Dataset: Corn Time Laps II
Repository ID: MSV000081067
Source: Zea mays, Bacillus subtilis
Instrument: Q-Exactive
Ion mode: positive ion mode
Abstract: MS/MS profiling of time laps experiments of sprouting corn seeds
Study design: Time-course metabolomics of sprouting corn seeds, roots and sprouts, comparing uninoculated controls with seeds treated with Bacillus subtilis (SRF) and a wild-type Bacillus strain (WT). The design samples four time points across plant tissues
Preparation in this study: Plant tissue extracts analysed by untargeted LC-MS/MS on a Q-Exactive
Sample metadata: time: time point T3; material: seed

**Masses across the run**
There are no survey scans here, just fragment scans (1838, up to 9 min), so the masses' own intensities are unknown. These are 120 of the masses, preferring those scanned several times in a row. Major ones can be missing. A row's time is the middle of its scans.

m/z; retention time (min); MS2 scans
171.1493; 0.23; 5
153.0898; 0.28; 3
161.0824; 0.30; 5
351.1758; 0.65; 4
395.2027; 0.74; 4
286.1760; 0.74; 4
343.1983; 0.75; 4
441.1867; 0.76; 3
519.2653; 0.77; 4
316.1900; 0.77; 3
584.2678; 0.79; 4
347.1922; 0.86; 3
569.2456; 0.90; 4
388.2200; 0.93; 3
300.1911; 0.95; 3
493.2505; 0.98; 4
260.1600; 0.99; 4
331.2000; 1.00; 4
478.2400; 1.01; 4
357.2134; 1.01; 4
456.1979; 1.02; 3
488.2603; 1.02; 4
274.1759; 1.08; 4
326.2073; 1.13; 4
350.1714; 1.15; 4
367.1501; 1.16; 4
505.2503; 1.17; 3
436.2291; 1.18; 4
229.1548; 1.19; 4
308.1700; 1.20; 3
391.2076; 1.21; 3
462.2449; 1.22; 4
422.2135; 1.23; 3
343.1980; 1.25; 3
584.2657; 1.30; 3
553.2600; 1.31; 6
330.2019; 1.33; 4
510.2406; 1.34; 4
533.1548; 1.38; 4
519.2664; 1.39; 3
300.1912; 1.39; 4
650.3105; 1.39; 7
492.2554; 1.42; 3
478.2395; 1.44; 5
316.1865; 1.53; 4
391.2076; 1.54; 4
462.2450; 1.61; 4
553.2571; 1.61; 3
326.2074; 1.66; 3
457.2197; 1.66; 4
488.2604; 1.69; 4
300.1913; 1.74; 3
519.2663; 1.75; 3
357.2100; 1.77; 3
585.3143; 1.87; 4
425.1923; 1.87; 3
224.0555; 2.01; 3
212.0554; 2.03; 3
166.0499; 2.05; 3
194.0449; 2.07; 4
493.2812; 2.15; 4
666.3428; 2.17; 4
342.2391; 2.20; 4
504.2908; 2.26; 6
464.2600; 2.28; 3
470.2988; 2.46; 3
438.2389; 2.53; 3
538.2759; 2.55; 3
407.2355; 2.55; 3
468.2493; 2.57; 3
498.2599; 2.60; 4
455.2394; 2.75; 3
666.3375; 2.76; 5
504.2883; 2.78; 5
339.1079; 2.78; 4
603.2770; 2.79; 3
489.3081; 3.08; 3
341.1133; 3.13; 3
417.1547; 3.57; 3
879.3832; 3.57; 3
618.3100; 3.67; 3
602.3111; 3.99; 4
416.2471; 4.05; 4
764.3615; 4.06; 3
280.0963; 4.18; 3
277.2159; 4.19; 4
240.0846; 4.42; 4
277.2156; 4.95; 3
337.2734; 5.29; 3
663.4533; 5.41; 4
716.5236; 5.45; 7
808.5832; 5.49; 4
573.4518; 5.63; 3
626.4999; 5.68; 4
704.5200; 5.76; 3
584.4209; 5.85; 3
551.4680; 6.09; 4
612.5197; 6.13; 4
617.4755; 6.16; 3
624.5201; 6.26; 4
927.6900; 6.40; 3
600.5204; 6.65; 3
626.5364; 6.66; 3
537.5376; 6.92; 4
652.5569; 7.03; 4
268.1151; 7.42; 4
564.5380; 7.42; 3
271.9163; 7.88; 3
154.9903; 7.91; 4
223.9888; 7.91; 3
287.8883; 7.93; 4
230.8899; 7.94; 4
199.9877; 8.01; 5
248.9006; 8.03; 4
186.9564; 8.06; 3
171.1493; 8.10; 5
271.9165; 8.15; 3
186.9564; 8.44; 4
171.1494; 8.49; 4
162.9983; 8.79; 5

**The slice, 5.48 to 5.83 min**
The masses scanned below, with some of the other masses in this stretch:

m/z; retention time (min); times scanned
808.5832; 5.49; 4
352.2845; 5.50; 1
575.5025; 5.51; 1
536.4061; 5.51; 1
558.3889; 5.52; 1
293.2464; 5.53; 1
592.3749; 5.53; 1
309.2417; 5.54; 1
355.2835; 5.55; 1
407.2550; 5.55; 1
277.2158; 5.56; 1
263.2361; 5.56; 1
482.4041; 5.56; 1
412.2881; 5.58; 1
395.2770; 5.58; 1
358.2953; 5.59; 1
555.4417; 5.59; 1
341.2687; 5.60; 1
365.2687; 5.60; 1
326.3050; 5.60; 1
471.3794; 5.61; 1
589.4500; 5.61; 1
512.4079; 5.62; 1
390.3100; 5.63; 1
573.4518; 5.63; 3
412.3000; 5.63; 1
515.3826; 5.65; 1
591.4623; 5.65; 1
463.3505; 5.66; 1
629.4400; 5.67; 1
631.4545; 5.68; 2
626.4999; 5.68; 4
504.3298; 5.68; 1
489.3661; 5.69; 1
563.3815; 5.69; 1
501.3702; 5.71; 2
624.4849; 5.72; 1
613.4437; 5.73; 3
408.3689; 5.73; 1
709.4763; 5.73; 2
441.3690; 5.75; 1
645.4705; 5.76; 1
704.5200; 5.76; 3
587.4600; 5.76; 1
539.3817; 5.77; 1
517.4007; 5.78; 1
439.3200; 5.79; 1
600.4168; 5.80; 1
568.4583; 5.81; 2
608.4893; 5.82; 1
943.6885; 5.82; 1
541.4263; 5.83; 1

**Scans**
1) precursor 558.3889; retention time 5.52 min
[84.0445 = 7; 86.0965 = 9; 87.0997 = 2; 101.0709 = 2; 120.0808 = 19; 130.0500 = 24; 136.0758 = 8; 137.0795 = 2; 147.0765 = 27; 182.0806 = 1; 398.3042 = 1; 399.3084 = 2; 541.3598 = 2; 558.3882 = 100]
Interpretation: Likely formula C30H53N3O5 ([M+Na]+, ion C30H53N3NaO5+). This ion alone may not settle the call.
Assigned peaks: 84.0445: C4H6NO+; 86.0965: C5H12N+; 101.0709: C4H9N2O+; 120.0808: C8H10N+; 130.0500: C5H8NO3+; 136.0758: C8H10NO+; 147.0765: C5H11N2O3+; 182.0806: C9H12NO3+; 541.3598: C30H50N2NaO5+ (loss of NH3); 558.3882: precursor

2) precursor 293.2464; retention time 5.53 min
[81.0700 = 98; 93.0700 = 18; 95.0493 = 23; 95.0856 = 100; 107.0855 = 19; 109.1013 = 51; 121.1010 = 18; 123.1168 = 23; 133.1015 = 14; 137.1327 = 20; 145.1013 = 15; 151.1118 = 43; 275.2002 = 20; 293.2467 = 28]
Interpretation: Tentatively the lipid FA 18:3 methyl ester (C19H32O2, [M+H]+).
Assigned peaks: 81.0700: C6H9+; 93.0700: C7H9+; 95.0493: C6H7O+; 95.0856: C7H11+; 107.0855: C8H11+; 109.1013: C8H13+; 121.1010: C9H13+; 123.1168: C9H15+; 133.1015: C10H13+; 137.1327: C10H17+; 145.1013: C11H13+; 151.1118: C10H15O+; 293.2467: precursor

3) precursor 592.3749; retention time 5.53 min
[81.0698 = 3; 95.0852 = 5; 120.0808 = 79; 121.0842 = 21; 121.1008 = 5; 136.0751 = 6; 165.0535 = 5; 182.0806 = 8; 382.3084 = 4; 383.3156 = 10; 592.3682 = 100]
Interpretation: By mass alone: 121.1008 C9H13+, 120.0808 C8H10N+, 95.0852 C7H11+. Formula: undetermined. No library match.

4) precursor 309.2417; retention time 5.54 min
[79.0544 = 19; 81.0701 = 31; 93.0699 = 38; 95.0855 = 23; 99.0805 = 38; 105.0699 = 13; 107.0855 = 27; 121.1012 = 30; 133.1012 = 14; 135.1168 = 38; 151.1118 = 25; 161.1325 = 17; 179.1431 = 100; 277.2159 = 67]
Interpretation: Composition C19H33O3+; not identified further. Likely class: Fatty Acyls.
Assigned peaks: 79.0544: C6H7+; 81.0701: C6H9+; 93.0699: C7H9+; 95.0855: C7H11+; 99.0805: C6H11O+; 105.0699: C8H9+; 107.0855: C8H11+; 121.1012: C9H13+; 133.1012: C10H13+; 135.1168: C10H15+; 151.1118: C10H15O+; 161.1325: C12H17+; 179.1431: C12H19O+; 277.2159: C18H29O2+ (loss of CH4O)

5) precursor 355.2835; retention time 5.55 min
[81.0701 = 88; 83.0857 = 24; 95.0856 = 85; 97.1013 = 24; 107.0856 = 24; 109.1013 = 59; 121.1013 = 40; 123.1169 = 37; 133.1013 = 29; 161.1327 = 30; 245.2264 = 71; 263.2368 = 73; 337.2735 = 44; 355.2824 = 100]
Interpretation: Likely formula C21H38O4 ([M+H]+, ion C21H39O4+).
Assigned peaks: 81.0701: C6H9+; 83.0857: C6H11+; 95.0856: C7H11+; 97.1013: C7H13+; 107.0856: C8H11+; 109.1013: C8H13+; 121.1013: C9H13+; 123.1169: C9H15+; 133.1013: C10H13+; 161.1327: C12H17+; 245.2264: C18H29+; 263.2368: C18H31O+ (loss of C3H8O3); 337.2735: C21H37O3+ (loss of H2O); 355.2824: precursor

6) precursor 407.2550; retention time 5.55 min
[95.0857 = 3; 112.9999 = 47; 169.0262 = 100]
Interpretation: Likely formula C20H39O6P ([M+H]+, ion C20H40O6P+). Likely class: Glycerophospholipids.
Chance of each structure: CCCCCCCCCCCCCCCC(=O)OCC1COP(=O)(OC)O1 as [M+H]+ (in silico) (16%); CCCCCCCCCCCCCCCC(=O)OCC(O)COP(=O)(O)OC as [M+H-H2O]+ (9%); something else (75%)
Assigned peaks: 112.9999: CH6O4P+; 169.0262: C4H10O5P+

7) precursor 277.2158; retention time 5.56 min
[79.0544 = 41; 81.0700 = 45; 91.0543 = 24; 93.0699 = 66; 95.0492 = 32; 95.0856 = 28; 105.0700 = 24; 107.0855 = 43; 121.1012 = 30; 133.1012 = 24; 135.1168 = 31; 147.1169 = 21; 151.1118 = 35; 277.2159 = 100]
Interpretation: Composition C18H29O2+; not identified further.
Assigned peaks: 79.0544: C6H7+; 81.0700: C6H9+; 91.0543: C7H7+; 93.0699: C7H9+; 95.0492: C6H7O+; 95.0856: C7H11+; 105.0700: C8H9+; 107.0855: C8H11+; 121.1012: C9H13+; 133.1012: C10H13+; 135.1168: C10H15+; 147.1169: C11H15+; 151.1118: C10H15O+; 277.2159: precursor

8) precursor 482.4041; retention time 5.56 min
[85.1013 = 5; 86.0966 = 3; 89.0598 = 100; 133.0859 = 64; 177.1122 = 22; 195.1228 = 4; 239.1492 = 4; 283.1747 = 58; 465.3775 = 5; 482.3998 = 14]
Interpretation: Likely formula C25H52O7 ([M+NH4]+, ion C25H56NO7+). Likely class: Organooxygen compounds.
Chance of each structure for C25H52O7 [M+NH4]+: CCCCCCCCCCCCCOCCOCCOCCOCCOCCOCCO (27%); CCCCCCCCCCCC(C)OCCOCCOCCOCCOCCOCCO (in silico) (8%); something else (65%)
Assigned peaks: 85.1013: C6H13+; 239.1492: C10H23O6+; 283.1747: C12H27O7+; 465.3775: C25H53O7+ (loss of NH3); 482.3998: precursor

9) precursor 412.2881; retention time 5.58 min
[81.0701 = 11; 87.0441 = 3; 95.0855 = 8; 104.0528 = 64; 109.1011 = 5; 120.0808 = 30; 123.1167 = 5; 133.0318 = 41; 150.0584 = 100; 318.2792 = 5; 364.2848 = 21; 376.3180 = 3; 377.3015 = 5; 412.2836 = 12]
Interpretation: Tentatively the lipid FA 18:2 amide of methionine (C23H41NO3S, [M+H]+).
Assigned peaks: 81.0701: C6H9+; 95.0855: C7H11+; 104.0528: C4H10NS+; 109.1011: C8H13+; 120.0808: C8H10N+; 123.1167: C9H15+; 133.0318: C5H9O2S+; 150.0584: C5H12NO2S+; 318.2792: C21H36NO+ (loss of C2H6O2S); 364.2848: C22H38NO3+ (loss of CH4S); 412.2836: precursor

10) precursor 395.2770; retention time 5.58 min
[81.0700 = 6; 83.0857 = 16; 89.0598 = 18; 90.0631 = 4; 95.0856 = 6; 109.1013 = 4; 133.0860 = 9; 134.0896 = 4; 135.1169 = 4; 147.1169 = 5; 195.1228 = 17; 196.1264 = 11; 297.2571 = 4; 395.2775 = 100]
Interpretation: Tentatively the lipid MG 18:1;O (C21H40O5, [M+Na]+).
Assigned peaks: 81.0700: C6H9+; 83.0857: C6H11+; 95.0856: C7H11+; 109.1013: C8H13+; 135.1169: C10H15+; 147.1169: C11H15+; 195.1228: C8H19O5+; 395.2775: precursor

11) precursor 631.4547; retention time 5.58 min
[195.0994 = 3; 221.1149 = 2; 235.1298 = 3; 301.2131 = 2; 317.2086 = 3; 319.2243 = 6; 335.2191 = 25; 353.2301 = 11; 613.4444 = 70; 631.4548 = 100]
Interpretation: Likely formula C36H64O7 ([M+Na]+, ion C36H64NaO7+). Likely class: Fatty Acyls.
Assigned peaks: 195.0994: C9H16NaO3+; 317.2086: C18H30NaO3+; 319.2243: C18H32NaO3+; 335.2191: C18H32NaO4+; 613.4444: C36H62NaO6+ (loss of H2O); 631.4548: precursor

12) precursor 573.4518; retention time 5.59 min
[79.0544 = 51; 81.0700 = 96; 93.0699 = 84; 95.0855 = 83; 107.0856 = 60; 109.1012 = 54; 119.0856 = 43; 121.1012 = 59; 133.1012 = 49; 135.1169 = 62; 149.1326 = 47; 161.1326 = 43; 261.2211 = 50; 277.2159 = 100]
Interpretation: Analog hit: a known compound | CC(=O)OC(C)(C)C1CCC(C)(C2CCC3(C)C2CCC2C4(C)CCC(O)C(C)(C)C4CCC23C)O1 | [M+H]+ | delta +70.0419 | +C4H6O. Likely C36H60O5, observed as [M+H]+. The formula is firmer than the structure.
Assigned peaks: 81.0700: C6H9+; 93.0699: C7H9+; 95.0855: C7H11+; 107.0856: C8H11+; 109.1012: C8H13+; 119.0856: C9H11+; 121.1012: C9H13+; 133.1012: C10H13+; 135.1169: C10H15+; 149.1326: C11H17+; 161.1326: C12H17+; 261.2211: C18H29O+; 277.2159: C18H29O2+

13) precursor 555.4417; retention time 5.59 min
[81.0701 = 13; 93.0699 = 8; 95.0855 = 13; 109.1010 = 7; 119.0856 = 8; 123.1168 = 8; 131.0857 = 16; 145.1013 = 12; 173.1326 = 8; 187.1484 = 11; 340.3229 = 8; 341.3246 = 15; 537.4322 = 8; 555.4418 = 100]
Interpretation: Elutes with scan 12, and together they fit one molecule, C36H60O5, as [M+H]+ there and [M+H-H2O]+ here. From this scan alone: Precursor loses H2O to 537.4322. By mass alone: 173.1326 C13H17+, 145.1013 C11H13+, 131.0857 C10H11+, 123.1168 C9H15+, 119.0856 C9H11+, 109.1010 C8H13+, 95.0855 C7H11+, 93.0699 C7H9+, 81.0701 C6H9+. Formula: undetermined. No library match.

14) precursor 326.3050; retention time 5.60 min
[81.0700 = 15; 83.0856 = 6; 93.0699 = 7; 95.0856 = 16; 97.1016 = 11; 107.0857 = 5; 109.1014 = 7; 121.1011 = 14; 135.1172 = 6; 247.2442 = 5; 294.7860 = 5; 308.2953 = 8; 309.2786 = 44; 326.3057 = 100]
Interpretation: Tentatively the lipid NAE 18:1 (C20H39NO2, [M+H]+).
Assigned peaks: 81.0700: C6H9+; 83.0856: C6H11+; 93.0699: C7H9+; 95.0856: C7H11+; 97.1016: C7H13+; 107.0857: C8H11+; 109.1014: C8H13+; 121.1011: C9H13+; 135.1172: C10H15+; 308.2953: C20H38NO+ (loss of H2O); 309.2786: C20H37O2+ (loss of NH3); 326.3057: precursor

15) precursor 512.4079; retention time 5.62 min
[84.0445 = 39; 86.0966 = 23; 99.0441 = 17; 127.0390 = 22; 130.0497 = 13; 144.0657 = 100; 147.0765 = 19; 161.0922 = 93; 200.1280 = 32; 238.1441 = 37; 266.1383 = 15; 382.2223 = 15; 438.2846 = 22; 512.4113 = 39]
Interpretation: By mass alone: 144.0657 C6H10NO3+, 130.0497 C5H8NO3+, 86.0966 C5H12N+, 84.0445 C4H6NO+. Formula: undetermined. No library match.

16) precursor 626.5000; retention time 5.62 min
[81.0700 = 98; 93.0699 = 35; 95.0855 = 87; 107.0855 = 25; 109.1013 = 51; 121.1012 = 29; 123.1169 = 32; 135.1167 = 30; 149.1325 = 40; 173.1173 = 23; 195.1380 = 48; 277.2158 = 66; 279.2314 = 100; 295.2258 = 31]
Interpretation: Elutes with scan 11, and the two masses fit one molecule, C36H64O7, as [M+Na]+ there and [M+NH4]+ here. So this ion is probably C36H68NO7+.
Assigned peaks: 81.0700: C6H9+; 93.0699: C7H9+; 95.0855: C7H11+; 107.0855: C8H11+; 109.1013: C8H13+; 121.1012: C9H13+; 123.1169: C9H15+; 135.1167: C10H15+; 149.1325: C11H17+; 173.1173: C9H17O3+; 195.1380: C12H19O2+; 277.2158: C18H29O2+; 279.2314: C18H31O2+; 295.2258: C18H31O3+

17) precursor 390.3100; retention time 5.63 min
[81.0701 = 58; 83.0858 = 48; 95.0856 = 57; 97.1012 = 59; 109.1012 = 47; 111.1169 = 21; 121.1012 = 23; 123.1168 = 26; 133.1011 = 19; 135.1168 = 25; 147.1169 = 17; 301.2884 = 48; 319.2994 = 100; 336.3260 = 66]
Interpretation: By mass alone: 147.1169 C11H15+, 135.1168 C10H15+, 133.1011 C10H13+, 123.1168 C9H15+, 121.1012 C9H13+, 111.1169 C8H15+, 109.1012 C8H13+, 97.1012 C7H13+, 95.0856 C7H11+, 83.0858 C6H11+, 81.0701 C6H9+. Formula: undetermined. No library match.

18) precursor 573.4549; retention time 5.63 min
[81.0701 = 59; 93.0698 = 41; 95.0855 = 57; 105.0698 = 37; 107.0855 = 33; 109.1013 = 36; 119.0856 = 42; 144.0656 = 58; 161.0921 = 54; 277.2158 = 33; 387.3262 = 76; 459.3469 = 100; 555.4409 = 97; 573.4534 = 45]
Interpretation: By mass alone: 144.0656 C6H10NO3+, 119.0856 C9H11+, 109.1013 C8H13+, 107.0855 C8H11+, 105.0698 C8H9+, 95.0855 C7H11+, 93.0698 C7H9+, 81.0701 C6H9+. Formula: undetermined. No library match.

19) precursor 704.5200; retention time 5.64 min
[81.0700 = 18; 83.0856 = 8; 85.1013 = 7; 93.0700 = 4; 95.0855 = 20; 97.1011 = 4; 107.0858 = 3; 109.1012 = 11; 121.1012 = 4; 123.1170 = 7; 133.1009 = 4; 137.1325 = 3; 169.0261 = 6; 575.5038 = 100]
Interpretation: Composition C38H75NO8P+; not identified further. Likely class: Glycerophospholipids.
Assigned peaks: 81.0700: C6H9+; 83.0856: C6H11+; 85.1013: C6H13+; 93.0700: C7H9+; 95.0855: C7H11+; 97.1011: C7H13+; 109.1012: C8H13+; 123.1170: C9H15+; 169.0261: C4H10O5P+; 575.5038: C37H67O4+

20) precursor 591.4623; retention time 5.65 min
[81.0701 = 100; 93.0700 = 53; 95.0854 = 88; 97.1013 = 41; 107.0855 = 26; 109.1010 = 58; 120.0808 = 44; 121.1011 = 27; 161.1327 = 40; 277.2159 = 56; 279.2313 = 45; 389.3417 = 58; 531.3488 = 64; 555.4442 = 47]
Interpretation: Precursor loses 2 H2O to 555.4442. By mass alone: 161.1327 C12H17+, 121.1011 C9H13+, 120.0808 C8H10N+, 109.1010 C8H13+, 107.0855 C8H11+, 97.1013 C7H13+, 95.0854 C7H11+, 93.0700 C7H9+, 81.0701 C6H9+. Formula: undetermined. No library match.

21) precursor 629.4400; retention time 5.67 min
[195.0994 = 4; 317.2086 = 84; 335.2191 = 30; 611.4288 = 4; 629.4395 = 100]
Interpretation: Likely formula C36H62O7 ([M+Na]+, ion C36H62NaO7+). Likely class: Fatty Acyls.
Assigned peaks: 195.0994: C9H16NaO3+; 317.2086: C18H30NaO3+; 335.2191: C18H32NaO4+; 611.4288: C36H60NaO6+ (loss of H2O); 629.4395: precursor

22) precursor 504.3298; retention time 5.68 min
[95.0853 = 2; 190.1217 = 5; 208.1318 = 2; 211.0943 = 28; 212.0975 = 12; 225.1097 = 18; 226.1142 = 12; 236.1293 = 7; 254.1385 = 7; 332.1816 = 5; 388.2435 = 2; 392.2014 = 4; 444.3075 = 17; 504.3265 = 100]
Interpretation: Likely formula C27H47NO6 ([M+Na]+, ion C27H47NNaO6+).
Assigned peaks: 95.0853: C7H11+; 190.1217: C12H16NO+; 208.1318: C10H19NNaO2+; 211.0943: C9H16NaO4+; 225.1097: C10H18NaO4+; 236.1293: C13H18NO3+; 254.1385: C13H20NO4+; 332.1816: C17H27NNaO4+; 388.2435: C21H35NNaO4+; 444.3075: C25H43NNaO4+ (loss of C2H4O2); 504.3265: precursor

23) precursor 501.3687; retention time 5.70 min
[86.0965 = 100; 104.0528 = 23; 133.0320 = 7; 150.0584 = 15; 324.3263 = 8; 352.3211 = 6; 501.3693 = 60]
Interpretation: Ion formula probably C27H53N2O4S+. Likely class: Carboxylic acids and derivatives.
Assigned peaks: 86.0965: C5H12N+; 104.0528: C4H10NS+; 133.0320: C5H9O2S+; 150.0584: C5H12NO2S+; 324.3263: C21H42NO+; 352.3211: C22H42NO2+; 501.3693: precursor

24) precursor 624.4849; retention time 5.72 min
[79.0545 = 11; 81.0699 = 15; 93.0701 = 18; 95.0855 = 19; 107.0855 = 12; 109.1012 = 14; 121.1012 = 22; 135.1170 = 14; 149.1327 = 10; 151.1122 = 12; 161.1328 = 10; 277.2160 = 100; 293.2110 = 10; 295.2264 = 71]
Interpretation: Comes out with scan 21, and the two masses fit one molecule, C36H62O7, as [M+Na]+ there and [M+NH4]+ here. So this ion is probably C36H66NO7+.
Assigned peaks: 79.0545: C6H7+; 81.0699: C6H9+; 93.0701: C7H9+; 95.0855: C7H11+; 107.0855: C8H11+; 109.1012: C8H13+; 121.1012: C9H13+; 135.1170: C10H15+; 149.1327: C11H17+; 151.1122: C10H15O+; 161.1328: C12H17+; 277.2160: C18H29O2+; 293.2110: C18H29O3+; 295.2264: C18H31O3+

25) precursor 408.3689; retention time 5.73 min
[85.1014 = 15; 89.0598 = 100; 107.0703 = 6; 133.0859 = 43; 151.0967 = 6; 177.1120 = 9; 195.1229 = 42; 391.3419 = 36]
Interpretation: [M+NH4]+ of C22H46O5; a weak lead is 2-[2-[2-(2-tetradecoxyethoxy)ethoxy]ethoxy]ethanol, CCCCCCCCCCCCCCOCCOCCOCCOCCO or something close to it. Likely class: Organooxygen compounds.
Assigned peaks: 85.1014: C6H13+; 107.0703: C4H11O3+; 151.0967: C6H15O4+; 195.1229: C8H19O5+; 391.3419: C22H47O5+ (loss of NH3)

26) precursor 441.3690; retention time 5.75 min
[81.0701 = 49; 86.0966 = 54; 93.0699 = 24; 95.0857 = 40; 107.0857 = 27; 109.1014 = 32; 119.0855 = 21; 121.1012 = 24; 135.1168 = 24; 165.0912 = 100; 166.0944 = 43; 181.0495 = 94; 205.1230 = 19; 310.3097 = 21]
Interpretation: By mass alone: 135.1168 C10H15+, 121.1012 C9H13+, 119.0855 C9H11+, 109.1014 C8H13+, 107.0857 C8H11+, 95.0857 C7H11+, 93.0699 C7H9+, 86.0966 C5H12N+, 81.0701 C6H9+. Formula: undetermined. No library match.

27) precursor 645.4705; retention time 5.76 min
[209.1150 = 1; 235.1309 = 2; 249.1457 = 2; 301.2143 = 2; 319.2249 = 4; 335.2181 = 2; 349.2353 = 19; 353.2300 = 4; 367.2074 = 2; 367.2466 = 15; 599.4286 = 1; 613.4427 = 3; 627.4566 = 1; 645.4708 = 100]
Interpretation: Likely formula C37H66O7 ([M+Na]+, ion C37H66NaO7+).
Assigned peaks: 209.1150: C10H18NaO3+; 235.1309: C12H20NaO3+; 249.1457: C13H22NaO3+; 301.2143: C18H30NaO2+; 335.2181: C18H32NaO4+; 353.2300: C18H34NaO5+; 367.2074: C18H32NaO6+; 599.4286: C35H60NaO6+ (loss of C2H6O); 613.4427: C36H62NaO6+ (loss of CH4O); 627.4566: C37H64NaO6+ (loss of H2O); 645.4708: precursor

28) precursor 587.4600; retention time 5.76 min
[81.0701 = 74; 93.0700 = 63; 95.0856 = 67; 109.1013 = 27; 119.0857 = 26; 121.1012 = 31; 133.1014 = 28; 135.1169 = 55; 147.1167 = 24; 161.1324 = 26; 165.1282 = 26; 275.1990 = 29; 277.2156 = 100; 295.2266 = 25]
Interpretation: By mass alone: 165.1282 C11H17O+, 161.1324 C12H17+, 147.1167 C11H15+, 135.1169 C10H15+, 133.1014 C10H13+, 121.1012 C9H13+, 119.0857 C9H11+, 109.1013 C8H13+, 95.0856 C7H11+, 93.0700 C7H9+, 81.0701 C6H9+. Tentative formulas, best first: C32H63N2O7+ 0.08. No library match.

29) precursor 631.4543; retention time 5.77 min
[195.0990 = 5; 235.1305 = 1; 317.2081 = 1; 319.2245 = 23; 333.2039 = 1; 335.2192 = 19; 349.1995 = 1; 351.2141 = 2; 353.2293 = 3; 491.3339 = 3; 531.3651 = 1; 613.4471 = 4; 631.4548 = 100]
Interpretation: Likely formula C36H64O7 ([M+Na]+, ion C36H64NaO7+).
Assigned peaks: 195.0990: C9H16NaO3+; 235.1305: C12H20NaO3+; 317.2081: C18H30NaO3+; 319.2245: C18H32NaO3+; 335.2192: C18H32NaO4+; 351.2141: C18H32NaO5+; 353.2293: C18H34NaO5+; 531.3651: C30H52NaO6+; 613.4471: C36H62NaO6+ (loss of H2O); 631.4548: precursor

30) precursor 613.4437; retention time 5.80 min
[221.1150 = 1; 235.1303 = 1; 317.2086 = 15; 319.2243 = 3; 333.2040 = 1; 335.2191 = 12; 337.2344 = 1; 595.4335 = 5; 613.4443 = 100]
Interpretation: Ion formula probably C36H62NaO6+.
Assigned peaks: 221.1150: C11H18NaO3+; 235.1303: C12H20NaO3+; 317.2086: C18H30NaO3+; 319.2243: C18H32NaO3+; 335.2191: C18H32NaO4+; 337.2344: C18H34NaO4+; 595.4335: C36H60NaO5+ (loss of H2O); 613.4443: precursor

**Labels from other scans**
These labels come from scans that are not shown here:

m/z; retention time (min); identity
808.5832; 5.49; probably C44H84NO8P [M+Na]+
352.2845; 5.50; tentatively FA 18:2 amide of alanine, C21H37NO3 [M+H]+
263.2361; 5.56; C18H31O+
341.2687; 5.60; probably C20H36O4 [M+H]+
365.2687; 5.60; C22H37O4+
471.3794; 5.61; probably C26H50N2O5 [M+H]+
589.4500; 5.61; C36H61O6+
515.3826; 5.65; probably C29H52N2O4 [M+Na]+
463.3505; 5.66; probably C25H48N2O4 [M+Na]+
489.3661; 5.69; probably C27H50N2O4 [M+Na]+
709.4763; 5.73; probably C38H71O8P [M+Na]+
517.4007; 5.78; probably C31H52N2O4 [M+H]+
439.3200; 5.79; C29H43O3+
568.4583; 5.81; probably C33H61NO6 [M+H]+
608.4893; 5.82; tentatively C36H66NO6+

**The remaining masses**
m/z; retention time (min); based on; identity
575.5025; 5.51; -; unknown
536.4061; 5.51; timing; probably [M+H]+ of the molecule that gives 558.3889 (C30H53N3O5)
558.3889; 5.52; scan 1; probably C30H53N3O5 [M+Na]+
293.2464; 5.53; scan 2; tentatively FA 18:3 methyl ester, C19H32O2 [M+H]+
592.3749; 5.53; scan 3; unknown
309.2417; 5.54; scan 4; C19H33O3+
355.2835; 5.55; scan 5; probably C21H38O4 [M+H]+
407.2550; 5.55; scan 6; probably C20H39O6P [M+H]+
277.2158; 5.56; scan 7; C18H29O2+
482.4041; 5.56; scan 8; probably C25H52O7 [M+NH4]+
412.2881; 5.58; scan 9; tentatively FA 18:2 amide of methionine, C23H41NO3S [M+H]+
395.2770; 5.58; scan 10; tentatively MG 18:1;O, C21H40O5 [M+Na]+
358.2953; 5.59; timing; probably [M+NH4]+ of the molecule that gives 341.2687 (C20H36O4)
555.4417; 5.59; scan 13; unknown
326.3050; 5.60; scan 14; tentatively NAE 18:1, C20H39NO2 [M+H]+
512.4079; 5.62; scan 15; unknown
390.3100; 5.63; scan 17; unknown
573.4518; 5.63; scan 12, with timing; probably [M+H-2H2O]+ of the molecule that gives 626.4999 (C36H64O7)
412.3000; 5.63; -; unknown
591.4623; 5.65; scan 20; unknown
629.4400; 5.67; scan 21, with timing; probably [M+Na]+ of the molecule that gives 624.4849 (C36H62O7)
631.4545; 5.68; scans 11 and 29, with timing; probably [M+Na]+ of the molecule that gives 626.4999 (C36H64O7)
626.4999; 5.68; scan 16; probably C36H64O7 [M+NH4]+
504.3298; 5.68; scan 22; probably C27H47NO6 [M+Na]+
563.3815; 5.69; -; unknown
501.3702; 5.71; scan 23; tentatively C27H53N2O4S+
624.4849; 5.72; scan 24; probably C36H62O7 [M+NH4]+
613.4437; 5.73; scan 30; tentatively C36H62NaO6+
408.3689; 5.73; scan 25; tentatively 2-[2-[2-(2-tetradecoxyethoxy)ethoxy]ethoxy]ethanol or an isomer, C22H46O5 [M+NH4]+, usually a lab contaminant
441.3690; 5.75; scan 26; unknown
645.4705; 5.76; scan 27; probably C37H66O7 [M+Na]+
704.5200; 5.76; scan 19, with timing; probably [M+NH4]+ of the molecule that gives 709.4763 (C38H71O8P)
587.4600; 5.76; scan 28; unknown
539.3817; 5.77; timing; probably [M+Na]+ of the molecule that gives 517.4007 (C31H52N2O4)
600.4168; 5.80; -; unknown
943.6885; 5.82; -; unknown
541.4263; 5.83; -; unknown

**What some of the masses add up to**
- At 5.52 min, 2 masses probably come from one molecule, C30H53N3O5: 558.3889 [M+Na]+ and 536.4061 [M+H]+.
- At 5.60 min, 2 masses probably come from one molecule, C20H36O4: 341.2687 [M+H]+ and 358.2953 [M+NH4]+.
- At 5.68 min, 3 masses probably come from one molecule, C36H64O7: 626.4999 [M+NH4]+, 631.4545 [M+Na]+ and 573.4518 [M+H-2H2O]+.
- At 5.72 min, 2 masses probably come from one molecule, C36H62O7: 624.4849 [M+NH4]+ and 629.4400 [M+Na]+.
- At 5.73 min, 2 masses probably come from one molecule, C38H71O8P: 709.4763 [M+Na]+ and 704.5200 [M+NH4]+.
- At 5.78 min, 2 masses probably come from one molecule, C31H52N2O4: 517.4007 [M+H]+ and 539.3817 [M+Na]+.